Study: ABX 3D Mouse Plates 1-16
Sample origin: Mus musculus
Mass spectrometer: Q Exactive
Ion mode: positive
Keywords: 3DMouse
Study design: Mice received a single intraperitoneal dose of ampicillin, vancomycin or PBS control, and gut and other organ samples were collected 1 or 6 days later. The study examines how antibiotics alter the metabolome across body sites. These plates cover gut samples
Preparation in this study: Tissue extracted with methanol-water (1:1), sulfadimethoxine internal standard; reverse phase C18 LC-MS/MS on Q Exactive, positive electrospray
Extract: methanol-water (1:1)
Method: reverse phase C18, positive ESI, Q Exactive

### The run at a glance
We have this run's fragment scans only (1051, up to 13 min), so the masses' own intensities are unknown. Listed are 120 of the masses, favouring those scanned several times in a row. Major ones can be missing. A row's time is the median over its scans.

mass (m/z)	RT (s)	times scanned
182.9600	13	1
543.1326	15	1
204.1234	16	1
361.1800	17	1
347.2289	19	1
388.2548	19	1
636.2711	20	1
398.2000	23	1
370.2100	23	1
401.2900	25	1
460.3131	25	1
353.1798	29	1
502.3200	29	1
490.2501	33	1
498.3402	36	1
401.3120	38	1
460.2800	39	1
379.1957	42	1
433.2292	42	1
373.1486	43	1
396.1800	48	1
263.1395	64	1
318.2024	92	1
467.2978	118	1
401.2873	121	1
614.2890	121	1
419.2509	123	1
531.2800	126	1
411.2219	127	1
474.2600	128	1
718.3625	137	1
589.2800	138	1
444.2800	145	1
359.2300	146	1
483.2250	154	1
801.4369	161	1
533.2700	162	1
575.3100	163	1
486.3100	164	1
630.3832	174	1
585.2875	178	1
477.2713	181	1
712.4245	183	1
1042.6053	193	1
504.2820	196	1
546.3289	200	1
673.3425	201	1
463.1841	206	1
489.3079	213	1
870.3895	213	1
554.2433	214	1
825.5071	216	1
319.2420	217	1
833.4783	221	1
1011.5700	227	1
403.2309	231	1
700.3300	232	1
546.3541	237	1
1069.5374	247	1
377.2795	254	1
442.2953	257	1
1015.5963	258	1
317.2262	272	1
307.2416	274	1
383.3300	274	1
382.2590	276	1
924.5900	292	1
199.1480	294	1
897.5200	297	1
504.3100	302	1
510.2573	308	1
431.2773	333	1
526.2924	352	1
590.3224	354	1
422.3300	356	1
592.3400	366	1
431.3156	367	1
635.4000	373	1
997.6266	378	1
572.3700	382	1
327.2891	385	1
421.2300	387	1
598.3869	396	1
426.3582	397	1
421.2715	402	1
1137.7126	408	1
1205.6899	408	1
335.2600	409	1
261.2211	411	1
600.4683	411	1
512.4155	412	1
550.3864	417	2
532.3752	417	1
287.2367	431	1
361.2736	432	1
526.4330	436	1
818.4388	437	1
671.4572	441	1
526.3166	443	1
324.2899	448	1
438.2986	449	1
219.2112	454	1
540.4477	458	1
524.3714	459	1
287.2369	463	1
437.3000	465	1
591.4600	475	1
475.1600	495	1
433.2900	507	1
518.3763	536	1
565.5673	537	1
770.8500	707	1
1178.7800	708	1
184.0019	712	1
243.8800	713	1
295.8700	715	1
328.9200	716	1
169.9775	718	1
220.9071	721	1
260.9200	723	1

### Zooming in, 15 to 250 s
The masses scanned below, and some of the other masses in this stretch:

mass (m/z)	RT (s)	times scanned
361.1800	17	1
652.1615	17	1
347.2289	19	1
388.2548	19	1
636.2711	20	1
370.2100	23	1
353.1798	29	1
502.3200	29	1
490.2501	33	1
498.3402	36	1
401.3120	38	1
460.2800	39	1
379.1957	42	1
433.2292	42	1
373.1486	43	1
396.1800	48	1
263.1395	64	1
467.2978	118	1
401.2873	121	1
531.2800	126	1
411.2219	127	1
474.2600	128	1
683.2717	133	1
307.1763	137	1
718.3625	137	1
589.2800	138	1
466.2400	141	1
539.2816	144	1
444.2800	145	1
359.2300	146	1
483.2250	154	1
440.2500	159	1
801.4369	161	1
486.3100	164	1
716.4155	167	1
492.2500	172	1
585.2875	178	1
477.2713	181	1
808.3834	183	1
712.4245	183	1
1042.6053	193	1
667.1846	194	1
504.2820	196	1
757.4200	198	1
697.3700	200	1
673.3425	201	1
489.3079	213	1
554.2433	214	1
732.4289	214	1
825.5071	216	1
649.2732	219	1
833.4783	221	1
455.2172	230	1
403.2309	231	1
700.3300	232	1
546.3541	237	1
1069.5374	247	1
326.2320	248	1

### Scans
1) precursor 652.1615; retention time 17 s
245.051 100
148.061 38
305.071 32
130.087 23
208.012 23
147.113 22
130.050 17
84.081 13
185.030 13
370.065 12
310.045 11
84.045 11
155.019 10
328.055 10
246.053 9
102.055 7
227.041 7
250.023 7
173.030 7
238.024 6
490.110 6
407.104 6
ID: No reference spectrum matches. No confident formula. Low-mass fragments fit 147.113 C6H15N2O2+, 130.087 C6H12NO2+, 130.050 C5H8NO3+, 102.055 C4H8NO2+, 84.081 C5H10N+, 84.045 C4H6NO+.

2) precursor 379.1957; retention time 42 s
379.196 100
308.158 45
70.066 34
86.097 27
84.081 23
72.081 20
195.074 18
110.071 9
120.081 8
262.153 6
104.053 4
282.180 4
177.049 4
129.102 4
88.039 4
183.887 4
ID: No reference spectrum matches. No confident formula. Low-mass fragments fit 129.102 C6H13N2O+, 120.081 C8H10N+, 110.071 C5H8N3+, 88.039 C3H6NO2+, 86.097 C5H12N+, 84.081 C5H10N+, 72.081 C4H10N+, 70.066 C4H8N+. Often a marker: 120.081 (phenylalanine immonium), 110.071 (histidine immonium), 86.097 (leucine or isoleucine immonium); isomers are possible.

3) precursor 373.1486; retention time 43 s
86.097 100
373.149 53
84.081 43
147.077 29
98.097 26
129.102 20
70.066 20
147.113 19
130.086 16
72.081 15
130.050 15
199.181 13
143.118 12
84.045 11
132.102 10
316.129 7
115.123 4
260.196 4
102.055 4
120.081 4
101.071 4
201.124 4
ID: C16H22N4NaO5+; most likely C16H22N4O5 as [M+Na]+. No structure assigned. Another ion of the same compound would help confirm this. Confidence 0.79.
Assigned peaks: 70.066 = C4H8N+; 72.081 = C4H10N+; 84.045 = C4H6NO+; 84.081 = C5H10N+; 86.097 = C5H12N+; 98.097 = C6H12N+; 102.055 = C4H8NO2+; 115.123 = C6H15N2+; 129.102 = C6H13N2O+; 130.050 = C5H8NO3+; 130.086 = C6H12NO2+; 132.102 = C6H14NO2+; 143.118 = C7H15N2O+; 147.077 = C5H11N2O3+; 147.113 = C6H15N2O2+; 316.129 = C16H18N3O4+; 373.149 = C16H22N4NaO5+ (precursor)

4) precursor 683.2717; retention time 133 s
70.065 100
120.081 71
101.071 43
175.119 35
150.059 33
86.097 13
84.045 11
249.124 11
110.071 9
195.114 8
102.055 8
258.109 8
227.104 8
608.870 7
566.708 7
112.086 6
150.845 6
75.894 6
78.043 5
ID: C29H43N6O11S+; most likely C29H42N6O11S as [M+H]+. No structure assigned. This scan alone may not settle the call. Confidence 0.89.
Possible structures for C29H42N6O11S [M+H]+ (probability): 0.14 CSCCC(NC(=O)C(CCC(=O)O)NC(=O)C(CCC(N)=O)NC(=O)C(CCC(=O)O)NC(=O)C(N)Cc1ccccc1)C(=O)O (in silico); 0.86 none of these
Assigned peaks: 70.065 = C4H8N+; 84.045 = C4H6NO+; 86.097 = C5H12N+; 101.071 = C4H9N2O+; 102.055 = C4H8NO2+; 110.071 = C5H8N3+; 112.086 = C5H10N3+; 120.081 = C8H10N+; 150.059 = C5H12NO2S+; 175.119 = C6H15N4O2+; 249.124 = C13H17N2O3+; 258.109 = C10H16N3O5+

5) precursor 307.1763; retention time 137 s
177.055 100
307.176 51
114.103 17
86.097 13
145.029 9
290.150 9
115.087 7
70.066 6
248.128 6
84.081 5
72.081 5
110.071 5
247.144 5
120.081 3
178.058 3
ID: [M+H]+ of C15H22N4O3, probably Feruloyl agmatine, COc1cc(C=CC(=O)NCCCCNC(=N)N)ccc1O. Confidence 0.76. Class: Cinnamic acids and derivatives.
Possible structures for C15H22N4O3 [M+H]+ (probability): 0.76 Feruloyl agmatine, COc1cc(C=CC(=O)NCCCCNC(=N)N)ccc1O; 0.24 none of these
Assigned peaks: 70.066 = C4H8N+; 72.081 = C4H10N+; 84.081 = C5H10N+; 86.097 = C5H12N+; 110.071 = C5H8N3+; 114.103 = C5H12N3+ from *CCCCNC(=N)N; 115.087 = C5H11N2O+; 145.029 = C9H5O2+; 177.055 = C10H9O3+ feruloyl acylium; 247.144 = C14H19N2O2+; 248.128 = C14H18NO3+ from *CCCCNC(=O)C=Cc1ccc(O)c(OC)c1; 290.150 = C15H20N3O3+; 307.176 = C15H23N4O3+ (precursor)

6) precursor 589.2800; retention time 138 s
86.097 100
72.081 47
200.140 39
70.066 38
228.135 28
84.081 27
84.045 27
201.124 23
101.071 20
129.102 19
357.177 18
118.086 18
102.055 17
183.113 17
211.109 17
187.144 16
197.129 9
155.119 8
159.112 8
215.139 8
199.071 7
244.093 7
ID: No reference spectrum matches. No confident formula. Low-mass fragments fit 155.119 C8H15N2O+, 129.102 C6H13N2O+, 118.086 C5H12NO2+, 102.055 C4H8NO2+, 101.071 C4H9N2O+, 86.097 C5H12N+, 84.081 C5H10N+, 84.045 C4H6NO+, 72.081 C4H10N+, 70.066 C4H8N+. Often a marker: 86.097 (leucine or isoleucine immonium), 84.081 (lysine or pipecolate immonium), 84.045 (glutamate or glutamine fragment); isomers are possible.

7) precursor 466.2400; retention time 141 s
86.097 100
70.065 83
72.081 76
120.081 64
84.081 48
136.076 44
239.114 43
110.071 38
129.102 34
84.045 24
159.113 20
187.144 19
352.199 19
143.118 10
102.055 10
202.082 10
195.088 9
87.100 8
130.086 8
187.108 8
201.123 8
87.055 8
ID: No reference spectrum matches. Formula candidates: C19H36N3O10+, score 0.16. Low-mass fragments fit 159.113 C7H15N2O2+, 143.118 C7H15N2O+, 136.076 C8H10NO+, 129.102 C6H13N2O+, 120.081 C8H10N+, 110.071 C5H8N3+, 102.055 C4H8NO2+, 87.055 C3H7N2O+, 86.097 C5H12N+, 84.081 C5H10N+, 84.045 C4H6NO+, 72.081 C4H10N+, 70.065 C4H8N+. Often a marker: 136.076 (tyrosine immonium), 120.081 (phenylalanine immonium), 110.071 (histidine immonium); isomers are possible.

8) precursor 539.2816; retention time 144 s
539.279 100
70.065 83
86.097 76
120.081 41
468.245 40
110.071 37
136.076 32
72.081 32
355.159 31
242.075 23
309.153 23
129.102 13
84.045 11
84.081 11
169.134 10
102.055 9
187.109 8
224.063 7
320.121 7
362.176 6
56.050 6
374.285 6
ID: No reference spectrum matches. No confident formula. Low-mass fragments fit 169.134 C9H17N2O+, 136.076 C8H10NO+, 129.102 C6H13N2O+, 120.081 C8H10N+, 110.071 C5H8N3+, 102.055 C4H8NO2+, 86.097 C5H12N+, 84.081 C5H10N+, 84.045 C4H6NO+, 72.081 C4H10N+, 70.065 C4H8N+, 56.050 C3H6N+. Often a marker: 136.076 (tyrosine immonium), 120.081 (phenylalanine immonium), 110.071 (histidine immonium); isomers are possible.

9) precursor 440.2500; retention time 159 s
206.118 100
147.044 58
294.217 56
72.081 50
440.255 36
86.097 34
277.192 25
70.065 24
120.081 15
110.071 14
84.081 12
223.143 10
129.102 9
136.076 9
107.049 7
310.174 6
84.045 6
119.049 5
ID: Ion formula probably C20H34N5O6+. The call may need more than this one scan. Confidence 0.60.
Assigned peaks: 70.065 = C4H8N+; 72.081 = C4H10N+; 84.045 = C4H6NO+; 84.081 = C5H10N+; 86.097 = C5H12N+; 107.049 = C7H7O+; 110.071 = C5H8N3+; 119.049 = C8H7O+; 120.081 = C8H10N+; 129.102 = C6H13N2O+; 136.076 = C8H10NO+; 147.044 = C9H7O2+; 206.118 = C12H16NO2+; 223.143 = C10H17N5O+•; 277.192 = C16H25N2O2+; 294.217 = C16H28N3O2+; 440.255 = C20H34N5O6+ (precursor)

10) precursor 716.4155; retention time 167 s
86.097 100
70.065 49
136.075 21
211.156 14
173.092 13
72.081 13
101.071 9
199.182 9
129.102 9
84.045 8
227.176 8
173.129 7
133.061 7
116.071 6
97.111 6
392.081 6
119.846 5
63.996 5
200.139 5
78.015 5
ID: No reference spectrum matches. No confident formula. Low-mass fragments fit 173.129 C8H17N2O2+, 173.092 C7H13N2O3+, 129.102 C6H13N2O+, 116.071 C5H10NO2+, 101.071 C4H9N2O+, 86.097 C5H12N+, 84.045 C4H6NO+, 72.081 C4H10N+, 70.065 C4H8N+. Often a marker: 86.097 (leucine or isoleucine immonium), 70.065 (proline immonium); isomers are possible.

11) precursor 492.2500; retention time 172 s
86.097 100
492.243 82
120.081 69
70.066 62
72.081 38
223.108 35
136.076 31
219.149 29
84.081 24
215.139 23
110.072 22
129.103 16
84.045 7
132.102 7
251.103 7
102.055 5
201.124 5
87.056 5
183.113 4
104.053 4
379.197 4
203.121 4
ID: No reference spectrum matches. Formula candidates: C28H34N3O5+, score 0.19. Low-mass fragments fit 136.076 C8H10NO+, 132.102 C6H14NO2+, 129.103 C6H13N2O+, 120.081 C8H10N+, 102.055 C4H8NO2+, 86.097 C5H12N+, 84.081 C5H10N+, 84.045 C4H6NO+, 72.081 C4H10N+, 70.066 C4H8N+. Often a marker: 136.076 (tyrosine immonium), 120.081 (phenylalanine immonium), 86.097 (leucine or isoleucine immonium); isomers are possible.

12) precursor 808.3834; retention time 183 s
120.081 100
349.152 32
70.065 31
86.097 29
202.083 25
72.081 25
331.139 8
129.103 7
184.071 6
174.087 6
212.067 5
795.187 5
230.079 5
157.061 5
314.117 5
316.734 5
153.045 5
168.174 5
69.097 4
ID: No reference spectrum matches. No confident formula. Low-mass fragments fit 174.087 C6H12N3O3+, 157.061 C6H9N2O3+, 129.103 C6H13N2O+, 120.081 C8H10N+, 86.097 C5H12N+, 72.081 C4H10N+, 70.065 C4H8N+. Often a marker: 120.081 (phenylalanine immonium), 70.065 (proline immonium); isomers are possible.

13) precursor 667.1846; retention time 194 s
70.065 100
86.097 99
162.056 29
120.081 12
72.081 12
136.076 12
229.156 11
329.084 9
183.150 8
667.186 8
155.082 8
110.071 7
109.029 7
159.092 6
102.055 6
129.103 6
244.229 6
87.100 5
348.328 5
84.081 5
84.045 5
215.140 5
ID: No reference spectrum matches. No confident formula. Low-mass fragments fit 159.092 C10H11N2+, 155.082 C7H11N2O2+, 136.076 C8H10NO+, 129.103 C6H13N2O+, 120.081 C8H10N+, 110.071 C5H8N3+, 109.029 C6H5O2+, 102.055 C4H8NO2+, 86.097 C5H12N+, 84.081 C5H10N+, 84.045 C4H6NO+, 72.081 C4H10N+, 70.065 C4H8N+. Often a marker: 86.097 (leucine or isoleucine immonium), 70.065 (proline immonium); isomers are possible.

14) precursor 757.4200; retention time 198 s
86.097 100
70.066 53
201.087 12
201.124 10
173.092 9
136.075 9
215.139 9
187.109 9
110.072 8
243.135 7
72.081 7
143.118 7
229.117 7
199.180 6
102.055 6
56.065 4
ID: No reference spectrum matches. No confident formula. Low-mass fragments fit 173.092 C7H13N2O3+, 110.072 C5H8N3+, 102.055 C4H8NO2+, 86.097 C5H12N+, 72.081 C4H10N+, 70.066 C4H8N+. Often a marker: 86.097 (leucine or isoleucine immonium), 70.066 (proline immonium); isomers are possible.

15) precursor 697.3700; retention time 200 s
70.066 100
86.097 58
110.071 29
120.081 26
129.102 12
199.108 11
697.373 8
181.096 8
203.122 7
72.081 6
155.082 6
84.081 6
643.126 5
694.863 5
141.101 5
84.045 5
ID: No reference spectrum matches. No confident formula. Low-mass fragments fit 120.081 C8H10N+, 110.071 C5H8N3+, 86.097 C5H12N+, 84.081 C5H10N+, 72.081 C4H10N+, 70.066 C4H8N+. Often a marker: 120.081 (phenylalanine immonium), 110.071 (histidine immonium), 86.097 (leucine or isoleucine immonium); isomers are possible.

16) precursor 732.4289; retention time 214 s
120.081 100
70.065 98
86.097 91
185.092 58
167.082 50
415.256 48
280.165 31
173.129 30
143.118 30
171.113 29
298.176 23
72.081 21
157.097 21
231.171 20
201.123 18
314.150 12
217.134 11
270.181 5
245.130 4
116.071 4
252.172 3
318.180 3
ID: C36H58N7O9+; most likely C36H57N7O9 as [M+H]+. No structure assigned. Confidence 0.96.
Assigned peaks: 70.065 = C4H8N+; 72.081 = C4H10N+; 86.097 = C5H12N+; 120.081 = C8H10N+; 143.118 = C7H15N2O+; 157.097 = C7H13N2O2+; 167.082 = C8H11N2O2+; 171.113 = C8H15N2O2+; 173.129 = C8H17N2O2+; 185.092 = C8H13N2O3+; 201.123 = C9H17N2O3+; 217.134 = C13H17N2O+; 231.171 = C11H23N2O3+; 270.181 = C13H24N3O3+; 280.165 = C14H22N3O3+; 298.176 = C14H24N3O4+; 314.150 = C17H20N3O3+; 415.256 = C19H35N4O6+

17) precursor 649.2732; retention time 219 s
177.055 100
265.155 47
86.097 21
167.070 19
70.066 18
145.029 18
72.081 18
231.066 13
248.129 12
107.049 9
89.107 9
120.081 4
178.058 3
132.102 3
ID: Ion formula probably C35H41N2O10+. Confidence 0.82.
Assigned peaks: 70.066 = C4H8N+; 72.081 = C4H10N+; 86.097 = C5H12N+; 89.107 = C4H13N2+; 107.049 = C7H7O+; 120.081 = C8H10N+; 145.029 = C9H5O2+; 167.070 = C9H11O3+; 177.055 = C10H9O3+; 231.066 = C13H11O4+; 248.129 = C14H18NO3+; 265.155 = C14H21N2O3+

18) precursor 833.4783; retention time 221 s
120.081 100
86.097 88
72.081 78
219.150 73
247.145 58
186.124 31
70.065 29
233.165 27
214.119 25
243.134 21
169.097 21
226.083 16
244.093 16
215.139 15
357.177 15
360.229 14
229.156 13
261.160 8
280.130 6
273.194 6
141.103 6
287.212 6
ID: C40H65N8O11+; most likely C40H64N8O11 as [M+H]+. No structure assigned. Confidence 0.90. Class: Carboxylic acids and derivatives.
Assigned peaks: 70.065 = C4H8N+; 72.081 = C4H10N+; 86.097 = C5H12N+; 120.081 = C8H10N+; 141.103 = C7H13N2O+; 169.097 = C8H13N2O2+; 186.124 = C8H16N3O2+; 214.119 = C9H16N3O3+; 215.139 = C10H19N2O3+; 219.150 = C13H19N2O+; 229.156 = C11H21N2O3+; 233.165 = C14H21N2O+; 243.134 = C11H19N2O4+; 244.093 = C9H14N3O5+; 247.145 = C14H19N2O2+; 261.160 = C15H21N2O2+; 287.212 = C18H27N2O+; 360.229 = C20H30N3O3+

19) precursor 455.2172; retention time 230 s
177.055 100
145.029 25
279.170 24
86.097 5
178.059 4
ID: C25H31N2O6+; most likely C25H30N2O6 as [M+H]+. No structure assigned. Confidence 1.00. Class: Cinnamic acids and derivatives.
Possible structures for C25H30N2O6 [M+H]+ (probability): 0.21 COc1cc(C=CC(=O)NCCCCCNC(=O)C=Cc2ccc(O)c(OC)c2)ccc1O (in silico); 0.79 none of these
Assigned peaks: 86.097 = C5H12N+; 145.029 = C9H5O2+; 177.055 = C10H9O3+; 279.170 = C15H23N2O3+

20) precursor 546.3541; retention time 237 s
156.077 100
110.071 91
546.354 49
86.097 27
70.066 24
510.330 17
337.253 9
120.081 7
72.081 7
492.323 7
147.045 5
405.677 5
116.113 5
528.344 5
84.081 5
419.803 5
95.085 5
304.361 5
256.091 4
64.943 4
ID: Level 3: C30H47N3O6 | [M+H]+ | His-CA or isomer | CC(CCC(=O)NC(Cc1c[nH]cn1)C(=O)O)C1CCC2C3C(O)CC4CC(O)CCC4(C)C3CC(O)C12C Alternative with the same formula: His-bMCA (CC(CCC(=O)NC(Cc1c[nH]cn1)C(=O)O)C1CCC2C3C(O)C(O)C4CC(O)CCC4(C)C3CCC12C).
Assigned peaks: 70.066 = C4H8N+; 72.081 = C4H10N+; 86.097 = C5H12N+; 110.071 = C5H8N3+; 120.081 = C8H10N+; 156.077 = C6H10N3O2+; 337.253 = C24H33O+; 492.323 = C30H42N3O3+; 528.344 = C30H46N3O5+; 546.354 = C30H48N3O6+ (precursor)

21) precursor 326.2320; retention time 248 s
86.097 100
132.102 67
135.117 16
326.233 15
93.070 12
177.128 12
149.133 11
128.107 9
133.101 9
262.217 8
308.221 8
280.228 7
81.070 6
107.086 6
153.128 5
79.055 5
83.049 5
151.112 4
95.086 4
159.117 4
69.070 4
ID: Level 3: related to the [M+H]+ ion of 3-hydroxylauroyl leucine, CCCCCCCCCC(O)CC(=O)NC(CC(C)C)C(=O)O, with -H4 (-4.0313 Da). Ion C18H32NO4+, neutral C18H31NO4. Suggests four fewer hydrogens (two more double bonds or rings). The formula is firmer than the structure.
Assigned peaks: 69.070 = C5H9+; 79.055 = C6H7+; 81.070 = C6H9+; 86.097 = C5H12N+; 93.070 = C7H9+; 95.086 = C7H11+; 107.086 = C8H11+; 132.102 = C6H14NO2+; 159.117 = C12H15+; 177.128 = C12H17O+; 262.217 = C17H28NO+; 280.228 = C17H30NO2+; 308.221 = C18H30NO3+; 326.233 = C18H32NO4+ (precursor)

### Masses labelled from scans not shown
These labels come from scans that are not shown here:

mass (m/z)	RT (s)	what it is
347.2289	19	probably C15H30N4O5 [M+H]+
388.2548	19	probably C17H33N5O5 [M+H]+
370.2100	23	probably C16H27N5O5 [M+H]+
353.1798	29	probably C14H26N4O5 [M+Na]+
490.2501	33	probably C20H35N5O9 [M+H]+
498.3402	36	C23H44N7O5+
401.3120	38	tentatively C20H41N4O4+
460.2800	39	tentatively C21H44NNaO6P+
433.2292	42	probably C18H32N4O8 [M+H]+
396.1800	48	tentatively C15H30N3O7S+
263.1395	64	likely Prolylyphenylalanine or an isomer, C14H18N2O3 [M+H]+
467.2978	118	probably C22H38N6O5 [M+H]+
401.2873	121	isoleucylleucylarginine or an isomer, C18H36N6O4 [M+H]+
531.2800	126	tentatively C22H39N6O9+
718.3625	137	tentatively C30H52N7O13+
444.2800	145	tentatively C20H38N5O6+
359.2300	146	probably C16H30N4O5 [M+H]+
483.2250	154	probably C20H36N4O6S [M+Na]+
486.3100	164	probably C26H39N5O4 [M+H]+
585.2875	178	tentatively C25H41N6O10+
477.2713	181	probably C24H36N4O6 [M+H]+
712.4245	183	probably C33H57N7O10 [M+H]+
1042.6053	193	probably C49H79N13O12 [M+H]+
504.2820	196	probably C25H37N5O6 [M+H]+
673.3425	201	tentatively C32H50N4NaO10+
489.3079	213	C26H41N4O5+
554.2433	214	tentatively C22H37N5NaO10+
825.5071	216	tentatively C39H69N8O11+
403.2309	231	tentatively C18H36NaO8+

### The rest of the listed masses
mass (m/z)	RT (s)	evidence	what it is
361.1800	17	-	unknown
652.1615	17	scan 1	unknown
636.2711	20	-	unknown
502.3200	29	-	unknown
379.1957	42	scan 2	unknown
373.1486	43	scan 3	probably C16H22N4O5 [M+Na]+
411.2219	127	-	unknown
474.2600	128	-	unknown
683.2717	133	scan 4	probably C29H42N6O11S [M+H]+
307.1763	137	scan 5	likely Feruloyl agmatine, C15H22N4O3 [M+H]+
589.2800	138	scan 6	unknown
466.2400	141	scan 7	unknown
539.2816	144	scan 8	unknown
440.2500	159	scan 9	tentatively C20H34N5O6+
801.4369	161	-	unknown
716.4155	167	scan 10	unknown
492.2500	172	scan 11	unknown
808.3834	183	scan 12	unknown
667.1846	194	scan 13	unknown
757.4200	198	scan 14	unknown
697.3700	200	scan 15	unknown
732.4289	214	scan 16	probably C36H57N7O9 [M+H]+
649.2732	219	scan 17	tentatively C35H41N2O10+
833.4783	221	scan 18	probably C40H64N8O11 [M+H]+
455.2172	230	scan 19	probably C25H30N2O6 [M+H]+
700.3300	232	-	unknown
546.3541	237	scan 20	tentatively His-CA or an isomer, C30H47N3O6 [M+H]+
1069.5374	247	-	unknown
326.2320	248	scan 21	probably C18H31NO4 [M+H]+